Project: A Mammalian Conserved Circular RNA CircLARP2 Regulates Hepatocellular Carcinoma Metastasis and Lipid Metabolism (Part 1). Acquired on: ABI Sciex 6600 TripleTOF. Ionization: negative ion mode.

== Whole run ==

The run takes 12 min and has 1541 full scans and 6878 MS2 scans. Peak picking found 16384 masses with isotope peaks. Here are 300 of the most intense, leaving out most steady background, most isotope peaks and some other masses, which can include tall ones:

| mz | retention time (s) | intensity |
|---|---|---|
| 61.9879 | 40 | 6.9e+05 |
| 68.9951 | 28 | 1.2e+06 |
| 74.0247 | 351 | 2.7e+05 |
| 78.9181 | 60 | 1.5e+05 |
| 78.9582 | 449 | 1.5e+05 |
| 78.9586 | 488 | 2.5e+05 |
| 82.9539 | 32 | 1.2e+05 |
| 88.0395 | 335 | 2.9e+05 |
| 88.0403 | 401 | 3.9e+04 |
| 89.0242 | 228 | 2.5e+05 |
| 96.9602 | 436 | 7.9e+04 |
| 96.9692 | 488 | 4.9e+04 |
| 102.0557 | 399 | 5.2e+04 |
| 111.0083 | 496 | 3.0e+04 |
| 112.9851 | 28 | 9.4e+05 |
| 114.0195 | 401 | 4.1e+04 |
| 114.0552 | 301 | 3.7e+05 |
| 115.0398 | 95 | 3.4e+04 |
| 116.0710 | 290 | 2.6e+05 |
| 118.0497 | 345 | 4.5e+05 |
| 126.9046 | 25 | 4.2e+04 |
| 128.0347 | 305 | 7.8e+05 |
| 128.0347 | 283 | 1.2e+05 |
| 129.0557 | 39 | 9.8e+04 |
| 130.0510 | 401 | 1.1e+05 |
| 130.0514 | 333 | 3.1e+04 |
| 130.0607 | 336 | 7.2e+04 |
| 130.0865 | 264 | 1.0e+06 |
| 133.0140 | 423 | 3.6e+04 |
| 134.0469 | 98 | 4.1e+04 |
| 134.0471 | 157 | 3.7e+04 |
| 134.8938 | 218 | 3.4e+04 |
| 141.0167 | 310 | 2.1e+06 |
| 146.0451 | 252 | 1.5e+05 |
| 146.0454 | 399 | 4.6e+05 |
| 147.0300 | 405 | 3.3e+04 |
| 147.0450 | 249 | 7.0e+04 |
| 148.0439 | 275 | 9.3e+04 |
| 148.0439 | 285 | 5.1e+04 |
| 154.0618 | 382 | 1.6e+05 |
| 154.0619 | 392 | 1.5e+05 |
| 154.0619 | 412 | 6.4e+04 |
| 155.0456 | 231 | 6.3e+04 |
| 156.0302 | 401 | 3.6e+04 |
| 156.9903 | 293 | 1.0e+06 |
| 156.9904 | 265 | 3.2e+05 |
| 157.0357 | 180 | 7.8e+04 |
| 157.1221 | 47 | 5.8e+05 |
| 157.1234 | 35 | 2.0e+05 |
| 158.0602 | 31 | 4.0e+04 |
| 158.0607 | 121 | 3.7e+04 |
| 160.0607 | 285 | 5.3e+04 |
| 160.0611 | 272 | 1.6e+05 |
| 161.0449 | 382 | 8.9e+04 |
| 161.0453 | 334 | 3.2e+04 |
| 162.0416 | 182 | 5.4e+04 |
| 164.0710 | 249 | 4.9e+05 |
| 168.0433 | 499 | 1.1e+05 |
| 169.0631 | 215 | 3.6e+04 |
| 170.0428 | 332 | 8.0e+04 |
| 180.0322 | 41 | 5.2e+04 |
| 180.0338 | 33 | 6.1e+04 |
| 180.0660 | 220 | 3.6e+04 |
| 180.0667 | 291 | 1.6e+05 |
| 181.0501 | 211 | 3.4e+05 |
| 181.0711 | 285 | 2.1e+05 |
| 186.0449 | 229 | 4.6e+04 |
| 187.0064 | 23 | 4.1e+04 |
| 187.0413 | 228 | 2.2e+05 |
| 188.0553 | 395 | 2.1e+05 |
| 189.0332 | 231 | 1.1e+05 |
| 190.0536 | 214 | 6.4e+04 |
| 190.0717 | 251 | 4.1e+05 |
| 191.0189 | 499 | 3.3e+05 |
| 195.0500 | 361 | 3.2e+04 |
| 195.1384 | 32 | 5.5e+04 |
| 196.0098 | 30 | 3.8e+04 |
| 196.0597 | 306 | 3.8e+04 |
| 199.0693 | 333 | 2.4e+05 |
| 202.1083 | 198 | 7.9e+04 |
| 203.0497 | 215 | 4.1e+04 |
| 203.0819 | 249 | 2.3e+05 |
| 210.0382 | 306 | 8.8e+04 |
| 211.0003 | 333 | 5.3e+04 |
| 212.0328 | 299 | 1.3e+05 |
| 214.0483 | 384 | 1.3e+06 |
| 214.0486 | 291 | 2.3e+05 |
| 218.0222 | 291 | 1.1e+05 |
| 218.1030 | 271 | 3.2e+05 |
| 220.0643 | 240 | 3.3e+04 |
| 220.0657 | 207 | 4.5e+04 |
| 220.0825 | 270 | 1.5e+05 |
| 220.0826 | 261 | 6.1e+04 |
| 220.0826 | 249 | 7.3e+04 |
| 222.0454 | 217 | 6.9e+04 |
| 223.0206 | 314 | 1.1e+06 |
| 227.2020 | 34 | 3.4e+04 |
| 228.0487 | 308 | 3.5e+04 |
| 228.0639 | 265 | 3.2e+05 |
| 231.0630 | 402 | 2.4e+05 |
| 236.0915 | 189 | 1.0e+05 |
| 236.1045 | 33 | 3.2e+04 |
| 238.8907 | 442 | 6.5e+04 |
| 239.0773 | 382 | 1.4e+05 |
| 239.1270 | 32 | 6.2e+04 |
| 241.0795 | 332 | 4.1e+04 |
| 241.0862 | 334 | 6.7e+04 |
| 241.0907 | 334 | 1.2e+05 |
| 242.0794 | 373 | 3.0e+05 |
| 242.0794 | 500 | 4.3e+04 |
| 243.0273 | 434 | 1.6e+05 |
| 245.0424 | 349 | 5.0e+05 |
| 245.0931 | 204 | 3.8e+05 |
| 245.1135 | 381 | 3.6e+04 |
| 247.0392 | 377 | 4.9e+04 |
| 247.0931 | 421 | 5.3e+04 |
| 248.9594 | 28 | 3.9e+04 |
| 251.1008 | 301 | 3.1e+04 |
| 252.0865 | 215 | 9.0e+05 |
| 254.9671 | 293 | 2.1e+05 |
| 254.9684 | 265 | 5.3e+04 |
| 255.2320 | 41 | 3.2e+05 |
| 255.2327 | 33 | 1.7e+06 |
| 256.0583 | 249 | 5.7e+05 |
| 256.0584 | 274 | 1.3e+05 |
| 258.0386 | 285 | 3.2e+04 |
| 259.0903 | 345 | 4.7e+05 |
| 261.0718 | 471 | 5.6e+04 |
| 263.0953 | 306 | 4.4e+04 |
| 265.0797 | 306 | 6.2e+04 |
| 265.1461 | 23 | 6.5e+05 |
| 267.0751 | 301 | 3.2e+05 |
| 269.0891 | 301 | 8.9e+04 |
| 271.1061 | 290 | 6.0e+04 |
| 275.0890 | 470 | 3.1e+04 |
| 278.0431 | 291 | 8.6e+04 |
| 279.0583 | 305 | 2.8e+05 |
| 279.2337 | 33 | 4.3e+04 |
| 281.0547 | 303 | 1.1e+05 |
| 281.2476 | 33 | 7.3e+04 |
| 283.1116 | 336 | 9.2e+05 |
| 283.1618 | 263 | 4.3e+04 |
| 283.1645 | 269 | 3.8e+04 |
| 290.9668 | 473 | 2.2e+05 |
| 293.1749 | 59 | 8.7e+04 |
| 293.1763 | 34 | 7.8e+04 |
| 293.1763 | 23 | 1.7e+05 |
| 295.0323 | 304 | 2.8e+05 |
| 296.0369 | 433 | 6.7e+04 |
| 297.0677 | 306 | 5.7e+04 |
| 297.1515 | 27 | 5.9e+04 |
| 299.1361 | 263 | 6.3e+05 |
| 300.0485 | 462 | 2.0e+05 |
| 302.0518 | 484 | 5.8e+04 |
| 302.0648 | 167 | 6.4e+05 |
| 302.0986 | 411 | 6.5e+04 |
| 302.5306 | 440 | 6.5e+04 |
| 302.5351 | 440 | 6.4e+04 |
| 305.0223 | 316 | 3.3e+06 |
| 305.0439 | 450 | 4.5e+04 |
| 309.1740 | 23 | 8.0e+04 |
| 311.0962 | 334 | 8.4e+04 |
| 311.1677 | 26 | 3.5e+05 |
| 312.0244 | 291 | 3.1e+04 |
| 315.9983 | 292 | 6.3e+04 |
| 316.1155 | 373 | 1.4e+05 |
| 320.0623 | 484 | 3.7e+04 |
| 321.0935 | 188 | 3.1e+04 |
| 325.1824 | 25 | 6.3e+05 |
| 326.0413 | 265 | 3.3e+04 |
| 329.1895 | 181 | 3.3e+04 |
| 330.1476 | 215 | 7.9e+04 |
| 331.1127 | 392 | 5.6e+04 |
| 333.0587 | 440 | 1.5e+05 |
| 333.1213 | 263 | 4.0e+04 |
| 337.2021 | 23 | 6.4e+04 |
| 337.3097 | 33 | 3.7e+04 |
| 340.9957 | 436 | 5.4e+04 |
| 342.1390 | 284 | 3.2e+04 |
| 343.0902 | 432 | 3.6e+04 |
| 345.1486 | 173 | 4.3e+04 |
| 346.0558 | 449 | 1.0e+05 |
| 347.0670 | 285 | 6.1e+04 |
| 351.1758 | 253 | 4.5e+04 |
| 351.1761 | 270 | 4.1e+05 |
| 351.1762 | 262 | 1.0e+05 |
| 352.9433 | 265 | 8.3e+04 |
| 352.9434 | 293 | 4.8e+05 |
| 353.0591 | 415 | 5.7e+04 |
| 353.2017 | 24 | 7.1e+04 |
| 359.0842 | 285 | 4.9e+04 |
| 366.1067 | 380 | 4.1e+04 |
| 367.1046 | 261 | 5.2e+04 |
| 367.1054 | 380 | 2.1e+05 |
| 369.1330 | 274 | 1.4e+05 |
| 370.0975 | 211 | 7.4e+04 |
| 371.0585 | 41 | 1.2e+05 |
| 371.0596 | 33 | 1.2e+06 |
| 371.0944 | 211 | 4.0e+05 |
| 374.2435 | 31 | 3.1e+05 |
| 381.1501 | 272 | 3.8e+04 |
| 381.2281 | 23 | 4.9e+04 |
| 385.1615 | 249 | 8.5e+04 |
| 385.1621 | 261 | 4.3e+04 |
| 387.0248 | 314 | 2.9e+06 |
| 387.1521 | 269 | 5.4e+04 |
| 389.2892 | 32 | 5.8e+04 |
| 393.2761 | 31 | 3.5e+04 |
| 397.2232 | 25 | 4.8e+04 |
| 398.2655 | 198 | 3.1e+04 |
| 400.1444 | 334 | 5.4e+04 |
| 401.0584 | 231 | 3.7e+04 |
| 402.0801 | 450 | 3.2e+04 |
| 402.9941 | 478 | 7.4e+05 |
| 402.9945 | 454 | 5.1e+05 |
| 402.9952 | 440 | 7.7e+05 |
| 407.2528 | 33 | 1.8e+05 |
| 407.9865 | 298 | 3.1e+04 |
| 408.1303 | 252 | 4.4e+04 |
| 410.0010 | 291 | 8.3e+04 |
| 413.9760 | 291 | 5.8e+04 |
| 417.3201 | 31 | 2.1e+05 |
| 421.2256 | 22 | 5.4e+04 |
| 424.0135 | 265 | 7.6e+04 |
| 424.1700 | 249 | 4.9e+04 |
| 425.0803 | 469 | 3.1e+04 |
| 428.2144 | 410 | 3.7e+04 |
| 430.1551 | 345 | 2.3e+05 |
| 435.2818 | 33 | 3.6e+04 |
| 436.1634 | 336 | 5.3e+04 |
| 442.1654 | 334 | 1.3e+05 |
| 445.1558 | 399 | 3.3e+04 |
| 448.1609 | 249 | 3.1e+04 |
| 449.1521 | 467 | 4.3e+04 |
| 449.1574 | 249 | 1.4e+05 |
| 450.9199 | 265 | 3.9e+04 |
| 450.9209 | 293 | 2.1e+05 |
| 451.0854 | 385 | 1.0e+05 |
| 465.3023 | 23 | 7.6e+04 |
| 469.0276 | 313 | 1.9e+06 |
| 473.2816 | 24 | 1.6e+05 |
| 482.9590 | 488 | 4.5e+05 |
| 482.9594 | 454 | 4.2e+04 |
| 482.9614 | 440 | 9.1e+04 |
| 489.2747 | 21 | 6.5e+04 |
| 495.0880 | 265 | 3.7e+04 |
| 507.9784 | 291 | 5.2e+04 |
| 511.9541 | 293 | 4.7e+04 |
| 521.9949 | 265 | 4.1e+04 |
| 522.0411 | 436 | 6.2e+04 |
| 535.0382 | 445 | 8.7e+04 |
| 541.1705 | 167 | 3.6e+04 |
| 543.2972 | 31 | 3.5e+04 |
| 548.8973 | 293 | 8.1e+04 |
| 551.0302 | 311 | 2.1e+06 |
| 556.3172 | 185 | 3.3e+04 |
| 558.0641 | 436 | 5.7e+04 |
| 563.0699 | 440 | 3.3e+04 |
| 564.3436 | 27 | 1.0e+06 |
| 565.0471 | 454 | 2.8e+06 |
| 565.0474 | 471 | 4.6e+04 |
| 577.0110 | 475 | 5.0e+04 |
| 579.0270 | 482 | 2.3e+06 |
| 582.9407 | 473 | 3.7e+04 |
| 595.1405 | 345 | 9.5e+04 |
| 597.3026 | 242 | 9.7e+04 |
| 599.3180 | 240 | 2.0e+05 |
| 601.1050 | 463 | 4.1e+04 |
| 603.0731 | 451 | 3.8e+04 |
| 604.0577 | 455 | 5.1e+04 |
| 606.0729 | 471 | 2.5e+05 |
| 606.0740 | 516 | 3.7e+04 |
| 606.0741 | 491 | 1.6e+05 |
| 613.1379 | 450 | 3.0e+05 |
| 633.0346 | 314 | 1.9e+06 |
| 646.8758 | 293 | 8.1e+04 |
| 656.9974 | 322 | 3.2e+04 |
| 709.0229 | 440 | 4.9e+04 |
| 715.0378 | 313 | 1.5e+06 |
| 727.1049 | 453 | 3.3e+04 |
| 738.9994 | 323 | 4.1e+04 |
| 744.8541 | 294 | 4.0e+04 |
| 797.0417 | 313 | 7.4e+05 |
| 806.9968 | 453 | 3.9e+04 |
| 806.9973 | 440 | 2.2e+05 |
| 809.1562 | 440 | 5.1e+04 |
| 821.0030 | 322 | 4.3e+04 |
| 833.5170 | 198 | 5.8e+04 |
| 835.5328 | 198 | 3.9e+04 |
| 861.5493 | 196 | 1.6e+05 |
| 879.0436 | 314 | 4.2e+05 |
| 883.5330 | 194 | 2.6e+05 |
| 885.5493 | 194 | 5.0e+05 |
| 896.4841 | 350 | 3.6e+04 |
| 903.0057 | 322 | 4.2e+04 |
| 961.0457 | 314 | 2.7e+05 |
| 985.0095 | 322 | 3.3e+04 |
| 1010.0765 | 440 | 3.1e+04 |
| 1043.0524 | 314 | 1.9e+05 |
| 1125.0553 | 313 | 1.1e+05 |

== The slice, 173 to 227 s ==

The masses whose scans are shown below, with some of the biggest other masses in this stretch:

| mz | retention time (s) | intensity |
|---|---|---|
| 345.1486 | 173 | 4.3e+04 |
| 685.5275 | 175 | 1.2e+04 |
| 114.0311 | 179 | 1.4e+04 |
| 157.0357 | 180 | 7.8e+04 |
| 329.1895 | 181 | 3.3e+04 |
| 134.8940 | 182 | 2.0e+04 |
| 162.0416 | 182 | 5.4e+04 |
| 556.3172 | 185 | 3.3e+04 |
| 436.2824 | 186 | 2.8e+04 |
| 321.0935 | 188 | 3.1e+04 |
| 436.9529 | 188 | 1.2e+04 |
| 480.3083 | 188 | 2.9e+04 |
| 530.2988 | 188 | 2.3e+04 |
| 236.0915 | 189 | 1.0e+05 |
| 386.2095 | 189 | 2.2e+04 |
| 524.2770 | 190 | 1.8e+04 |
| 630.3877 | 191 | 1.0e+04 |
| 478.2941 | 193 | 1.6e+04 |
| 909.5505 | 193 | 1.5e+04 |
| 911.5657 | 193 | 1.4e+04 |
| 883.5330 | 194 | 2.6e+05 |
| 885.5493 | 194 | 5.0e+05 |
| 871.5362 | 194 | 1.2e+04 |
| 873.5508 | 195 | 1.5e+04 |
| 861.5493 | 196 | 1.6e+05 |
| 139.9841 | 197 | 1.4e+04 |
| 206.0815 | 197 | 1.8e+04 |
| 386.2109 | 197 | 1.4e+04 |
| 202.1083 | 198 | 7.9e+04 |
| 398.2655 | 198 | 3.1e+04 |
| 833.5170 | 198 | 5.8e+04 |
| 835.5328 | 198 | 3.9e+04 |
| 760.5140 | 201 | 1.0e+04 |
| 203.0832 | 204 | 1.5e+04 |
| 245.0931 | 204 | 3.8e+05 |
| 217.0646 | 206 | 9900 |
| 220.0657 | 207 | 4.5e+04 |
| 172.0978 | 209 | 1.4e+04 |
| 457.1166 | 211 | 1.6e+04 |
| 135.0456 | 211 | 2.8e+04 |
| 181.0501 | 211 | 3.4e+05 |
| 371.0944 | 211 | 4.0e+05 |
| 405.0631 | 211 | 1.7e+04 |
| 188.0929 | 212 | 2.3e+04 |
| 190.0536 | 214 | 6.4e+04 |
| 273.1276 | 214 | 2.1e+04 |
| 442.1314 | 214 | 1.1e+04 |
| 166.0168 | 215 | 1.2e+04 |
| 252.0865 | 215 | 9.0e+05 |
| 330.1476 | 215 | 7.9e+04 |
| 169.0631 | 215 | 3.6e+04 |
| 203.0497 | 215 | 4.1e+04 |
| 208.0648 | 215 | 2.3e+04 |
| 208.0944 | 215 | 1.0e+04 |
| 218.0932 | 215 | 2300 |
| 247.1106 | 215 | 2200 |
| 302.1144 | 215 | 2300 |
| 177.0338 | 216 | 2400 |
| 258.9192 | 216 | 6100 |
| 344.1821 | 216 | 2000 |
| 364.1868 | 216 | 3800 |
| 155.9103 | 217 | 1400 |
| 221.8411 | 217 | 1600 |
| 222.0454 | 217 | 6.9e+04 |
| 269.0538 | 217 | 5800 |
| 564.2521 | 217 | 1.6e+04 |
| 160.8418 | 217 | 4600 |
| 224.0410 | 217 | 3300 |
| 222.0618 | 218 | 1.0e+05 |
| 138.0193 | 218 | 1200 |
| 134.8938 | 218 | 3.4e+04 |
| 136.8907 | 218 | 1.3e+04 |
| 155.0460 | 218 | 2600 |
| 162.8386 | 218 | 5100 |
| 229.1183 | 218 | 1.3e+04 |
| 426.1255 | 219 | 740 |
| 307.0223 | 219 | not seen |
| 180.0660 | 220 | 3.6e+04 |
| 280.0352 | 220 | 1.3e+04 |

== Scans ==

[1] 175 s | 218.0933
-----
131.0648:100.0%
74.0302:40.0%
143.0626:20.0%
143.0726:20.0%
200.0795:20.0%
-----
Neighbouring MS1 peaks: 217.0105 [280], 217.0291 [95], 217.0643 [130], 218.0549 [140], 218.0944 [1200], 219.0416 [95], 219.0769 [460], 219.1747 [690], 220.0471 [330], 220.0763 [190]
Likely formula C11H13N3O2 ([M-H]-, ion C11H12N3O2-). Much of the strong signal is not assigned to this ion.

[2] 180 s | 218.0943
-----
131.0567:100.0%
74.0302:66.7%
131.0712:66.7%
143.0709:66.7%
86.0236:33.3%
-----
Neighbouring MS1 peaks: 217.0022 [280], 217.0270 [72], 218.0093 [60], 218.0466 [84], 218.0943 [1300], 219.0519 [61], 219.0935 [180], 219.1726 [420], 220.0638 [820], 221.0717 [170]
Tentative composition C11H12N3O2-. A better scan would help confirm this. Much of the strong signal is not assigned to this ion.

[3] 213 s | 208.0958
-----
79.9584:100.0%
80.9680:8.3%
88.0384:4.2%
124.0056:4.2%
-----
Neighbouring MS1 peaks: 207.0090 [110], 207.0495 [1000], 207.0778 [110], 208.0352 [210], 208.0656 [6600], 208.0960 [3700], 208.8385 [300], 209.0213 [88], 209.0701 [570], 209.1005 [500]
Composition C9H15NNaO3-; not identified further. Another ion of the same compound would help confirm this. Much of the strong signal is not assigned to this ion. The spectrum may be mixed.

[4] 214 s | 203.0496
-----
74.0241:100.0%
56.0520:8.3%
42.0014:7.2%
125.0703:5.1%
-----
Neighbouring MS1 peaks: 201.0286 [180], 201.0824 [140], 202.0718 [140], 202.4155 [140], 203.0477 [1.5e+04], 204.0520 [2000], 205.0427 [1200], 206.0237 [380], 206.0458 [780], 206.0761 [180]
Likely formula C7H12N2O3S ([M-H]-, ion C7H11N2O3S-). Estimated probability 0.99. Class: Carboxylic acids and derivatives.
Chance of each structure for C7H12N2O3S [M-H]-:
- O=C(O)CNC(=O)C1CCSCN1 (in silico), p=0.13
- 2-[(2-methyl-1,3-thiazolidine-4-carbonyl)amino]acetic acid, CC1NC(C(=O)NCC(=O)O)CS1, p=0.06
- not listed, p=0.81
Peak assignments:
- m/z 74.0241 C2H4NO2-
- m/z 56.0520 C3H6N-

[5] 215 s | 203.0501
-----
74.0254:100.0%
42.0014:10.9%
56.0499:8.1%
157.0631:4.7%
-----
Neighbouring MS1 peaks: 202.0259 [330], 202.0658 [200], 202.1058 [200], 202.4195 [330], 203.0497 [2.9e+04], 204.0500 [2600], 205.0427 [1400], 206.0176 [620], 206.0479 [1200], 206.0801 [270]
Likely formula C7H12N2O3S ([M-H]-, ion C7H11N2O3S-). Estimated probability 0.99. Class: Carboxylic acids and derivatives.
Chance of each structure for C7H12N2O3S [M-H]-:
- O=C(O)CNC(=O)C1CCSCN1 (in silico), p=0.13
- 2-[(2-methyl-1,3-thiazolidine-4-carbonyl)amino]acetic acid, CC1NC(C(=O)NCC(=O)O)CS1, p=0.06
- not listed, p=0.81
Peak assignments:
- m/z 157.0631 C6H9N2O3-
- m/z 74.0254 C2H4NO2-
- m/z 56.0499 C3H6N-

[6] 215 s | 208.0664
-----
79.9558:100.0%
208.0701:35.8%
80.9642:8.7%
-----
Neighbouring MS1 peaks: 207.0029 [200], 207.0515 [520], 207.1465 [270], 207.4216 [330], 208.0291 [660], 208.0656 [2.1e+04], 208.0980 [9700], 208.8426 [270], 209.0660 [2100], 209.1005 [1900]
Tentatively 3[N-Morpholino]propane sulfonic acid, O=S(=O)(O)CCCN1CCOCC1 or a related isomer (C7H15NO4S, [M-H]-). Estimated probability 0.67.
Chance of each structure for C7H15NO4S [M-H]-:
- 3[N-Morpholino]propane sulfonic acid, O=S(=O)(O)CCCN1CCOCC1, p=0.34
- not listed, p=0.66
Peak assignments:
- m/z 80.9642 HO3S-

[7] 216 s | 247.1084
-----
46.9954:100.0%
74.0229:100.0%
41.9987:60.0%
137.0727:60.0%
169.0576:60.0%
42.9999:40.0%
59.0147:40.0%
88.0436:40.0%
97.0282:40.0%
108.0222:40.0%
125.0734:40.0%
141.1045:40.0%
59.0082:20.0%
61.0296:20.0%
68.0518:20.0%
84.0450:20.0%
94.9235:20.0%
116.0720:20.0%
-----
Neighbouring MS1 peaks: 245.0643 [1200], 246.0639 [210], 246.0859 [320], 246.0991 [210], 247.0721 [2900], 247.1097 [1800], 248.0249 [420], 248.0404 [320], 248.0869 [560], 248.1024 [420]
Tentative composition C13H15N2O3-. Another ion of the same compound would help confirm this. The spectrum may be mixed.

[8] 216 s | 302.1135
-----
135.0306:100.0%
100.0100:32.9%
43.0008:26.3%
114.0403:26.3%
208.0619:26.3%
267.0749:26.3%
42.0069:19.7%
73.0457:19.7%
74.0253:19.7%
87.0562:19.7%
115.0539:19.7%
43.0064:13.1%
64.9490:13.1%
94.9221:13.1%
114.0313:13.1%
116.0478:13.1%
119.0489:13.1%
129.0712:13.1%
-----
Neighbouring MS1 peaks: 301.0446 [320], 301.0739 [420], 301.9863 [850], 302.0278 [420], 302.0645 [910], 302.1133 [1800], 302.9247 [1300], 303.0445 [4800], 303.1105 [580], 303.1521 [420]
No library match. No confident formula. By mass alone: 129.0712 C10H9-, 87.0562 C3H7N2O-, 74.0253 C2H4NO2-. The spectrum may be mixed.

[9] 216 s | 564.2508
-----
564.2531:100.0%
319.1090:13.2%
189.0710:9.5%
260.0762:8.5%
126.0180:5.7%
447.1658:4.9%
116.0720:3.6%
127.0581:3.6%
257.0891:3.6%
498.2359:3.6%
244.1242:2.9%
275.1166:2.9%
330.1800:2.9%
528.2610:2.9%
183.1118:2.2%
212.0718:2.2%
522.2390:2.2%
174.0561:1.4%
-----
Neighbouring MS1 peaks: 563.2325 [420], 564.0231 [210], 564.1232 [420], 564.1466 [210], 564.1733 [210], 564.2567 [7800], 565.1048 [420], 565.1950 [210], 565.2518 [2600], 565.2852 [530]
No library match. No confident formula. Neutral losses: C2H2O to 522.2390. By mass alone: 116.0720 C5H10NO2-.

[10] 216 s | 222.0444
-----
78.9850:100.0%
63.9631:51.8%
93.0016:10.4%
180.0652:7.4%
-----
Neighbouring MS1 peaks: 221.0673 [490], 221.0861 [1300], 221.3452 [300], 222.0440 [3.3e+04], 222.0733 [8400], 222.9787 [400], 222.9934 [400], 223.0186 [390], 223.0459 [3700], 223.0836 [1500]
Composition C7H12NO5S-; not identified further. Estimated probability 1.00. Class: Carboxylic acids and derivatives.
Peak assignments:
- m/z 93.0016 C2H5O2S-
- m/z 78.9850 CH3O2S-

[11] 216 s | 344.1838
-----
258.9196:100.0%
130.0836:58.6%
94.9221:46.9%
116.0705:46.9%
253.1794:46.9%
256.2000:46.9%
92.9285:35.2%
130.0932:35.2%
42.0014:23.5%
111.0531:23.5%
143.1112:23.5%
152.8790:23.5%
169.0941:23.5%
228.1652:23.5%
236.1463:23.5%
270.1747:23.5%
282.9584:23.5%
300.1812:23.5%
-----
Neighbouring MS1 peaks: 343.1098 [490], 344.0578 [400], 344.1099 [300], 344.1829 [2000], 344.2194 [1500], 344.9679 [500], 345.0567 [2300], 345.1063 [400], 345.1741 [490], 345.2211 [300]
Tentative composition C15H26N3O6-. The call may need more than this one scan. Much of the strong signal is not assigned to this ion. The spectrum may be mixed.

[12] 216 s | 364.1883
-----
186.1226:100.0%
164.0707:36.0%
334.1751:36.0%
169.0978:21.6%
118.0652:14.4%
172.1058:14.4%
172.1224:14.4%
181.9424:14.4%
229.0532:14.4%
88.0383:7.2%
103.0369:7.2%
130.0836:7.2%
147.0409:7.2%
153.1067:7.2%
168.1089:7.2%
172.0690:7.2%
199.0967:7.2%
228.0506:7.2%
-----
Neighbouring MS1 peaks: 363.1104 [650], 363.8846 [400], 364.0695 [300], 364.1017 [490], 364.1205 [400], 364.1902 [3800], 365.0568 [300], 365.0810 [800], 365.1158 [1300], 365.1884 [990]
Tentative composition C18H26N3O5-. Much of the strong signal is not assigned to this ion.

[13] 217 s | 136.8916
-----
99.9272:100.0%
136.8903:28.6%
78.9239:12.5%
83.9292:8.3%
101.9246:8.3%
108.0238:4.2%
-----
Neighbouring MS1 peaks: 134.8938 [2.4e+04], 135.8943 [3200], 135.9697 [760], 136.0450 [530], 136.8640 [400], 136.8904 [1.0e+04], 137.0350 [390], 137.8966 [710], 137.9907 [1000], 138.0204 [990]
Likely inorganic or metal-containing ion. A better scan would help confirm this. Estimated probability 0.78.

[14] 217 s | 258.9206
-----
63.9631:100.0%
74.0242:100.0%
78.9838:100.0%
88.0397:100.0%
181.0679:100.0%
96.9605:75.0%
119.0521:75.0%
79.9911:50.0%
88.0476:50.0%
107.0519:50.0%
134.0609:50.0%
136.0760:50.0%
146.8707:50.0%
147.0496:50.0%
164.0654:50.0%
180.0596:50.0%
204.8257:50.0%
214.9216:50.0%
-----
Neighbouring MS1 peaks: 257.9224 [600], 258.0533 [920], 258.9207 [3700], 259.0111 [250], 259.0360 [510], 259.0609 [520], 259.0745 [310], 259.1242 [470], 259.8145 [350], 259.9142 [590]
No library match. No confident formula.

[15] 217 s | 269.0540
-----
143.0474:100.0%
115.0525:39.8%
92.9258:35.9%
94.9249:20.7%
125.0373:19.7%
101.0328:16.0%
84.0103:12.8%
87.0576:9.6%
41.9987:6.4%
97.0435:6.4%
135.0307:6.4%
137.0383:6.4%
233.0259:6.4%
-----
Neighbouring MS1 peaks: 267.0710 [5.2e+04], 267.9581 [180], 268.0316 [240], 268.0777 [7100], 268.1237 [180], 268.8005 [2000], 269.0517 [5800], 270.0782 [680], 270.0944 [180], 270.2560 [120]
Composition C8H14ClN2O6-; not identified further. Estimated probability 0.98.
Peak assignments:
- m/z 143.0474 C5H7N2O3-
- m/z 137.0383 C5H10ClO2-
- m/z 135.0307 C4H7O5-
- m/z 125.0373 C4H10ClO2-
- m/z 115.0525 C4H7N2O2-
- m/z 87.0576 C3H7N2O-
- m/z 84.0103 C3H2NO2-
- m/z 41.9987 CNO-

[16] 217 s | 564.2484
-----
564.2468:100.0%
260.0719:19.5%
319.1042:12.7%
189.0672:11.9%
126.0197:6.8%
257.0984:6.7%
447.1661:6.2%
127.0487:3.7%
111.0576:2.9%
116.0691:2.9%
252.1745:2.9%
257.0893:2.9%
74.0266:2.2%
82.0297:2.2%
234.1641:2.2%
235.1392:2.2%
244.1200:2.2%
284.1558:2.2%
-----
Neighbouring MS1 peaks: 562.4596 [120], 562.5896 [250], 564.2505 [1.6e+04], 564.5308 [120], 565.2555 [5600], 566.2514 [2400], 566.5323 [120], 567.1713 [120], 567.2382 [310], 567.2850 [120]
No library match. No confident formula. By mass alone: 126.0197 C5H4NO3-, 111.0576 C5H7N2O-.

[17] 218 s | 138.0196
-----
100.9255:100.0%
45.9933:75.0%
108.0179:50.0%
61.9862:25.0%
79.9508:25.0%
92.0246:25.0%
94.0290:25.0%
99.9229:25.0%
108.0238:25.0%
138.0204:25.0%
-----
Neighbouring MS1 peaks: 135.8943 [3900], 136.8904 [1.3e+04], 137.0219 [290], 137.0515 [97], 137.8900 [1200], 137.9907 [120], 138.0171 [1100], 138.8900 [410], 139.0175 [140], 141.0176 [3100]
Composition C6H4NO3-; not identified further. Much of the strong signal is not assigned to this ion. The spectrum may be mixed.

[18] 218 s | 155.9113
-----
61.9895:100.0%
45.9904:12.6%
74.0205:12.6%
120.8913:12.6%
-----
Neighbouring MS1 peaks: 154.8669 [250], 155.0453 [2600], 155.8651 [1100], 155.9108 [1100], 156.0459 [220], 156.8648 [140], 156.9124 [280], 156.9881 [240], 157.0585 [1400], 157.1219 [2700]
Likely inorganic or metal-containing ion. A better scan would help confirm this. Estimated probability 0.78. The spectrum may be mixed.

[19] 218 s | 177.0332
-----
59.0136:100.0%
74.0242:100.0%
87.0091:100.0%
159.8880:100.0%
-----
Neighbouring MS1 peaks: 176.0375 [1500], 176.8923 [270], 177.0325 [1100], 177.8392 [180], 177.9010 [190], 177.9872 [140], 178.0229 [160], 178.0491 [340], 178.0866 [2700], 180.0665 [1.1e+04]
Tentatively Cys-gly, NC(CS)C(=O)NCC(=O)O or a related isomer (C5H10N2O3S, [M-H]-). Estimated probability 0.60. Class: Carboxylic acids and derivatives. A better scan would help confirm this.
Chance of each structure for C5H10N2O3S [M-H]-:
- Cys-gly, NC(CS)C(=O)NCC(=O)O, p=0.43
- not listed, p=0.57
Peak assignments:
- m/z 87.0091 C3H3O3-
- m/z 74.0242 C2H4NO2-
- m/z 59.0136 C2H3O2-

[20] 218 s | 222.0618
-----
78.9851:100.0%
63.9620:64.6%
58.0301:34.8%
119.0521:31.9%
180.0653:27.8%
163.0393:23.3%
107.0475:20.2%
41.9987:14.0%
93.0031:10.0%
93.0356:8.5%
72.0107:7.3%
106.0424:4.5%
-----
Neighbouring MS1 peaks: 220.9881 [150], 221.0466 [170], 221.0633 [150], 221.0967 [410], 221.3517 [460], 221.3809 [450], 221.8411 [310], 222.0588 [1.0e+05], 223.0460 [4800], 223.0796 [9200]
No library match. Ranked ion formulas (unconfirmed): C8H16NO2S2- 0.44; C11H12NO2S- 0.34. Neutral losses: C6H12O6 to 41.9987. By mass alone: 72.0107 C2H2NO2-, 58.0301 C2H4NO-.

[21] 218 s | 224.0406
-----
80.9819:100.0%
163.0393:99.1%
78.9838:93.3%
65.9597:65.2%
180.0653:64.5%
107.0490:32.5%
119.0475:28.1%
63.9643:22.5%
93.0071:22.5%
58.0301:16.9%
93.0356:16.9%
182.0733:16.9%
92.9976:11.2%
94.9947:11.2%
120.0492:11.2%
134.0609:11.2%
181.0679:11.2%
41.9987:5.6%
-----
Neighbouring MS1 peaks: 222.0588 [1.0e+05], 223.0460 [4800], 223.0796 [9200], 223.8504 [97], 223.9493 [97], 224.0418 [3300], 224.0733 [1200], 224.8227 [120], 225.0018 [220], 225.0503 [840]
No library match. No confident formula. By mass alone: 58.0301 C2H4NO-.

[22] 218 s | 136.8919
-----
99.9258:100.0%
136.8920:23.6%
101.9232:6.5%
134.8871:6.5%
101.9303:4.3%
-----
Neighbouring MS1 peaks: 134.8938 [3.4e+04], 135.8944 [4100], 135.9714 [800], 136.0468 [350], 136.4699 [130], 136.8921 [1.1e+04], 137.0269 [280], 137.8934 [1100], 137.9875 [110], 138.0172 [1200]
Likely inorganic or metal-containing ion. Estimated probability 0.80.

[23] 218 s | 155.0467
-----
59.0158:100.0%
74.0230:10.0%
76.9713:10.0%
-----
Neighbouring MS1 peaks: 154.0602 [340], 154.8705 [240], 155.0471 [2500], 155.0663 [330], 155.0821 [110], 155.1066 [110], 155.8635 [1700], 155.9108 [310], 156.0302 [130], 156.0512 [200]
Composition C6H7N2O3-; not identified further. A better scan would help confirm this. Much of the strong signal is not assigned to this ion.

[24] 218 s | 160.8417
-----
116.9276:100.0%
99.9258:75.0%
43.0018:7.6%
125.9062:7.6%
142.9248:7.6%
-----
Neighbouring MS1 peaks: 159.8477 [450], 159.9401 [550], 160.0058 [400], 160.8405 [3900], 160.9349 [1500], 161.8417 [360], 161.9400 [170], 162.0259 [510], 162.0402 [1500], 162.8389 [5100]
Likely inorganic or metal-containing ion. A better scan would help confirm this. Estimated probability 0.78.

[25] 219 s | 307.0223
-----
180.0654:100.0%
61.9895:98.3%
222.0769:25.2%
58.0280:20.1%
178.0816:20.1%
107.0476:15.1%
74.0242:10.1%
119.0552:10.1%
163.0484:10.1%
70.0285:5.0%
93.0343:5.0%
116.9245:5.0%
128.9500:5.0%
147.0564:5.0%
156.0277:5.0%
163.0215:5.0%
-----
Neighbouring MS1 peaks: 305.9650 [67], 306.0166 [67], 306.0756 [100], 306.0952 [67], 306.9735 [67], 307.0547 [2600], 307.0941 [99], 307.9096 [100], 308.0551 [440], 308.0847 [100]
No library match. No confident formula. By mass alone: 74.0242 C2H4NO2-, 70.0285 C3H4NO-.

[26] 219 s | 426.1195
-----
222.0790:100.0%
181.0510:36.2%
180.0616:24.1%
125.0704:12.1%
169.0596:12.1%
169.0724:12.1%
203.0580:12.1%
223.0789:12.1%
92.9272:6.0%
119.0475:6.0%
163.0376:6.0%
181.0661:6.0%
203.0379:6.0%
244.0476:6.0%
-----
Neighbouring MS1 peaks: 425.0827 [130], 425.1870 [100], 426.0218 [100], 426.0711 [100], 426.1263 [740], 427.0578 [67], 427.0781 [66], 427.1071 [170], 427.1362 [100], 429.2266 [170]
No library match. Ranked ion formulas (unconfirmed): C14H24N3O10S- 0.10.

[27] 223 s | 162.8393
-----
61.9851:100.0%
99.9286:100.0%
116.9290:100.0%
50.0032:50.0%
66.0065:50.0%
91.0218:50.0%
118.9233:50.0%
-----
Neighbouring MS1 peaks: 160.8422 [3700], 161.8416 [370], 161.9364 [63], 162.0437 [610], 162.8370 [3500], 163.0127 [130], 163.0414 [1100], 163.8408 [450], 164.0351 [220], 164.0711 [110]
Likely inorganic or metal-containing ion. Estimated probability 0.65.

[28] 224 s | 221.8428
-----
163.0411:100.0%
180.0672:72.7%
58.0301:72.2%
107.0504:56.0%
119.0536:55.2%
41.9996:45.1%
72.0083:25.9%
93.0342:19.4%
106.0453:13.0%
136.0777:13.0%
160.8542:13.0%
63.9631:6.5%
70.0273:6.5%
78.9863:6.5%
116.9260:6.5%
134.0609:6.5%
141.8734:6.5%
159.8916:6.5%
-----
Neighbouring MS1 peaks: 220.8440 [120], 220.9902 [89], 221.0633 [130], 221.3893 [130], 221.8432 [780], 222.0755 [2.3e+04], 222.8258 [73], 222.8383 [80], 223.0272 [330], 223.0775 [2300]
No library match. No confident formula. The spectrum may be mixed.

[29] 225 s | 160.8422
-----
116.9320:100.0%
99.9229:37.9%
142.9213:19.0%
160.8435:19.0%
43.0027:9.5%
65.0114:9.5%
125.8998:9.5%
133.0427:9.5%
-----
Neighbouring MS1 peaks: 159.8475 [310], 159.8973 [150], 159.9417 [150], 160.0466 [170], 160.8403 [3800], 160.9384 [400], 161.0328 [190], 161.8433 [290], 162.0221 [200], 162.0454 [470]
Likely inorganic or metal-containing ion. A better scan would help confirm this. Estimated probability 0.78.

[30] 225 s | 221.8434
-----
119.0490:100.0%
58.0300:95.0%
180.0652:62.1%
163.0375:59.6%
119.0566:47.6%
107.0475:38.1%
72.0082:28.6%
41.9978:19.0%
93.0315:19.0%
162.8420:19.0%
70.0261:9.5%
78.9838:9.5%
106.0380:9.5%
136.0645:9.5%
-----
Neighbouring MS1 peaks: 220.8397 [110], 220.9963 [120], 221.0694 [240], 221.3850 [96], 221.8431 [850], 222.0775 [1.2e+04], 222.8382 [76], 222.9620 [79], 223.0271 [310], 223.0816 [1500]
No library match. No confident formula. The spectrum may be mixed.

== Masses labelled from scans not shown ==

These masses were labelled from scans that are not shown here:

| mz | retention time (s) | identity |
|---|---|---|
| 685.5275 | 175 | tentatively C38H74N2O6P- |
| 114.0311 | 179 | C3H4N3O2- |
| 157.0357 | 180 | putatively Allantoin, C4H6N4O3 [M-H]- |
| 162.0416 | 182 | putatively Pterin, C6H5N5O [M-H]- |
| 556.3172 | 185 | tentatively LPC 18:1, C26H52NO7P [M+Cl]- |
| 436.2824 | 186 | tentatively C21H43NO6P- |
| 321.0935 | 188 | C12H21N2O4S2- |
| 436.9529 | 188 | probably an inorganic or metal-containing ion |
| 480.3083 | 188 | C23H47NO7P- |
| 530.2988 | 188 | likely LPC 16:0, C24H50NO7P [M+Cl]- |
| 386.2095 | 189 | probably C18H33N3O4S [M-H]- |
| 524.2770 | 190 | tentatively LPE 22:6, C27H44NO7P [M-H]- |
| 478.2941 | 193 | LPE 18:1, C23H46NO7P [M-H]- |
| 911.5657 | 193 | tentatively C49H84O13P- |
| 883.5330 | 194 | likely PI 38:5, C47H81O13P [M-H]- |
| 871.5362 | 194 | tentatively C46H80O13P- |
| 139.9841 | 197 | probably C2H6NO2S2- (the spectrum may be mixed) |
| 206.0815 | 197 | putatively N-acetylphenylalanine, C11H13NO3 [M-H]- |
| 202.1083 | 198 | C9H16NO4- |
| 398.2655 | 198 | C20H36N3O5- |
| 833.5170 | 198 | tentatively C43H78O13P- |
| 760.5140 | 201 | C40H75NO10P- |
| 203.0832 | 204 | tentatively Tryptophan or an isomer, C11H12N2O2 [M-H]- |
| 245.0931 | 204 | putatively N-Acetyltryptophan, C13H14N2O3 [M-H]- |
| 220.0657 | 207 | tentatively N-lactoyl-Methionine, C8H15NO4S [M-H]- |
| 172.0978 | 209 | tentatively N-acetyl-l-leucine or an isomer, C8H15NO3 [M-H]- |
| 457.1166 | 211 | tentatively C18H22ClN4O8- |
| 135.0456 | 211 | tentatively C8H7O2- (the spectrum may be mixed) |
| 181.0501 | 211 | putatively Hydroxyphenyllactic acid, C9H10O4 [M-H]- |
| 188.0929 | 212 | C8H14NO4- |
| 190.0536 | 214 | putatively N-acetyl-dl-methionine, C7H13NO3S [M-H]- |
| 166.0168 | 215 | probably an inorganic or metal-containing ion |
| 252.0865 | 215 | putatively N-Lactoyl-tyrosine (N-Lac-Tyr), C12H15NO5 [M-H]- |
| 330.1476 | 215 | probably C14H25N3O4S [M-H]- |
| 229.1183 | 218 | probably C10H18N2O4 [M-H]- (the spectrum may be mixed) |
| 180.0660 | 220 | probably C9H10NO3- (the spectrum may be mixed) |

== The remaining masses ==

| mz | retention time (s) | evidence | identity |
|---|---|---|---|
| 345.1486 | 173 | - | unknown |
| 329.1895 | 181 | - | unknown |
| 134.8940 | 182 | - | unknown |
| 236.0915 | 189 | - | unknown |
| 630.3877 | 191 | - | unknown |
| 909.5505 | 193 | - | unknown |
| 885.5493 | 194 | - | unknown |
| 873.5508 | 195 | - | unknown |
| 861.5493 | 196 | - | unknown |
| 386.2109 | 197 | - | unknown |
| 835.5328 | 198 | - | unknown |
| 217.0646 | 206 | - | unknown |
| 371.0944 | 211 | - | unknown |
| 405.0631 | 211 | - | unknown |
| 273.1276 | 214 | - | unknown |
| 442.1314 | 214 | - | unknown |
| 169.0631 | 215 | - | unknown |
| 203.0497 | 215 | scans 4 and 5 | probably C7H12N2O3S [M-H]- |
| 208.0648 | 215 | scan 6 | tentatively 3[N-Morpholino]propane sulfonic acid or an isomer, C7H15NO4S [M-H]-, usually a lab contaminant |
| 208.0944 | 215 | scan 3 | probably C9H15NNaO3- (the spectrum may be mixed) |
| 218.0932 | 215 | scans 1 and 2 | probably C11H13N3O2 [M-H]- (the spectrum may be mixed) |
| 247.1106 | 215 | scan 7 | tentatively C13H15N2O3- (the spectrum may be mixed) |
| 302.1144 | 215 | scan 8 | unknown |
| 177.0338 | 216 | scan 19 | tentatively Cys-gly or an isomer, C5H10N2O3S [M-H]- |
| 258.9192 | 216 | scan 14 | unknown |
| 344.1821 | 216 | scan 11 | tentatively C15H26N3O6- (the spectrum may be mixed) |
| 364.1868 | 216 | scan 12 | tentatively C18H26N3O5- (the spectrum may be mixed) |
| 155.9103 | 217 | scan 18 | probably an inorganic or metal-containing ion |
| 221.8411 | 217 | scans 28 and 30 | unknown |
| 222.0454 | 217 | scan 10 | C7H12NO5S- |
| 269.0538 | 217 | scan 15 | C8H14ClN2O6- |
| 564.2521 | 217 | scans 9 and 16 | unknown |
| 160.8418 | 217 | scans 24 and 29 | probably an inorganic or metal-containing ion |
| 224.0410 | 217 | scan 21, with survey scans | probably an isotope peak of 222.0454 |
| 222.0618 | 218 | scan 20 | unknown |
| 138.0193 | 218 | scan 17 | probably C6H4NO3- (the spectrum may be mixed) |
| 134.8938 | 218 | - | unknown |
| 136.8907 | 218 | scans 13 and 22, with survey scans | probably an isotope peak of 134.8938 |
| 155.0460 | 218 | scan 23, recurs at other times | probably C6H7N2O3- (the spectrum may be mixed) (perhaps background, or a peak's tail) |
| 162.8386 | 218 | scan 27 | probably an inorganic or metal-containing ion |
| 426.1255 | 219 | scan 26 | unknown |
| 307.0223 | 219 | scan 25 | unknown |
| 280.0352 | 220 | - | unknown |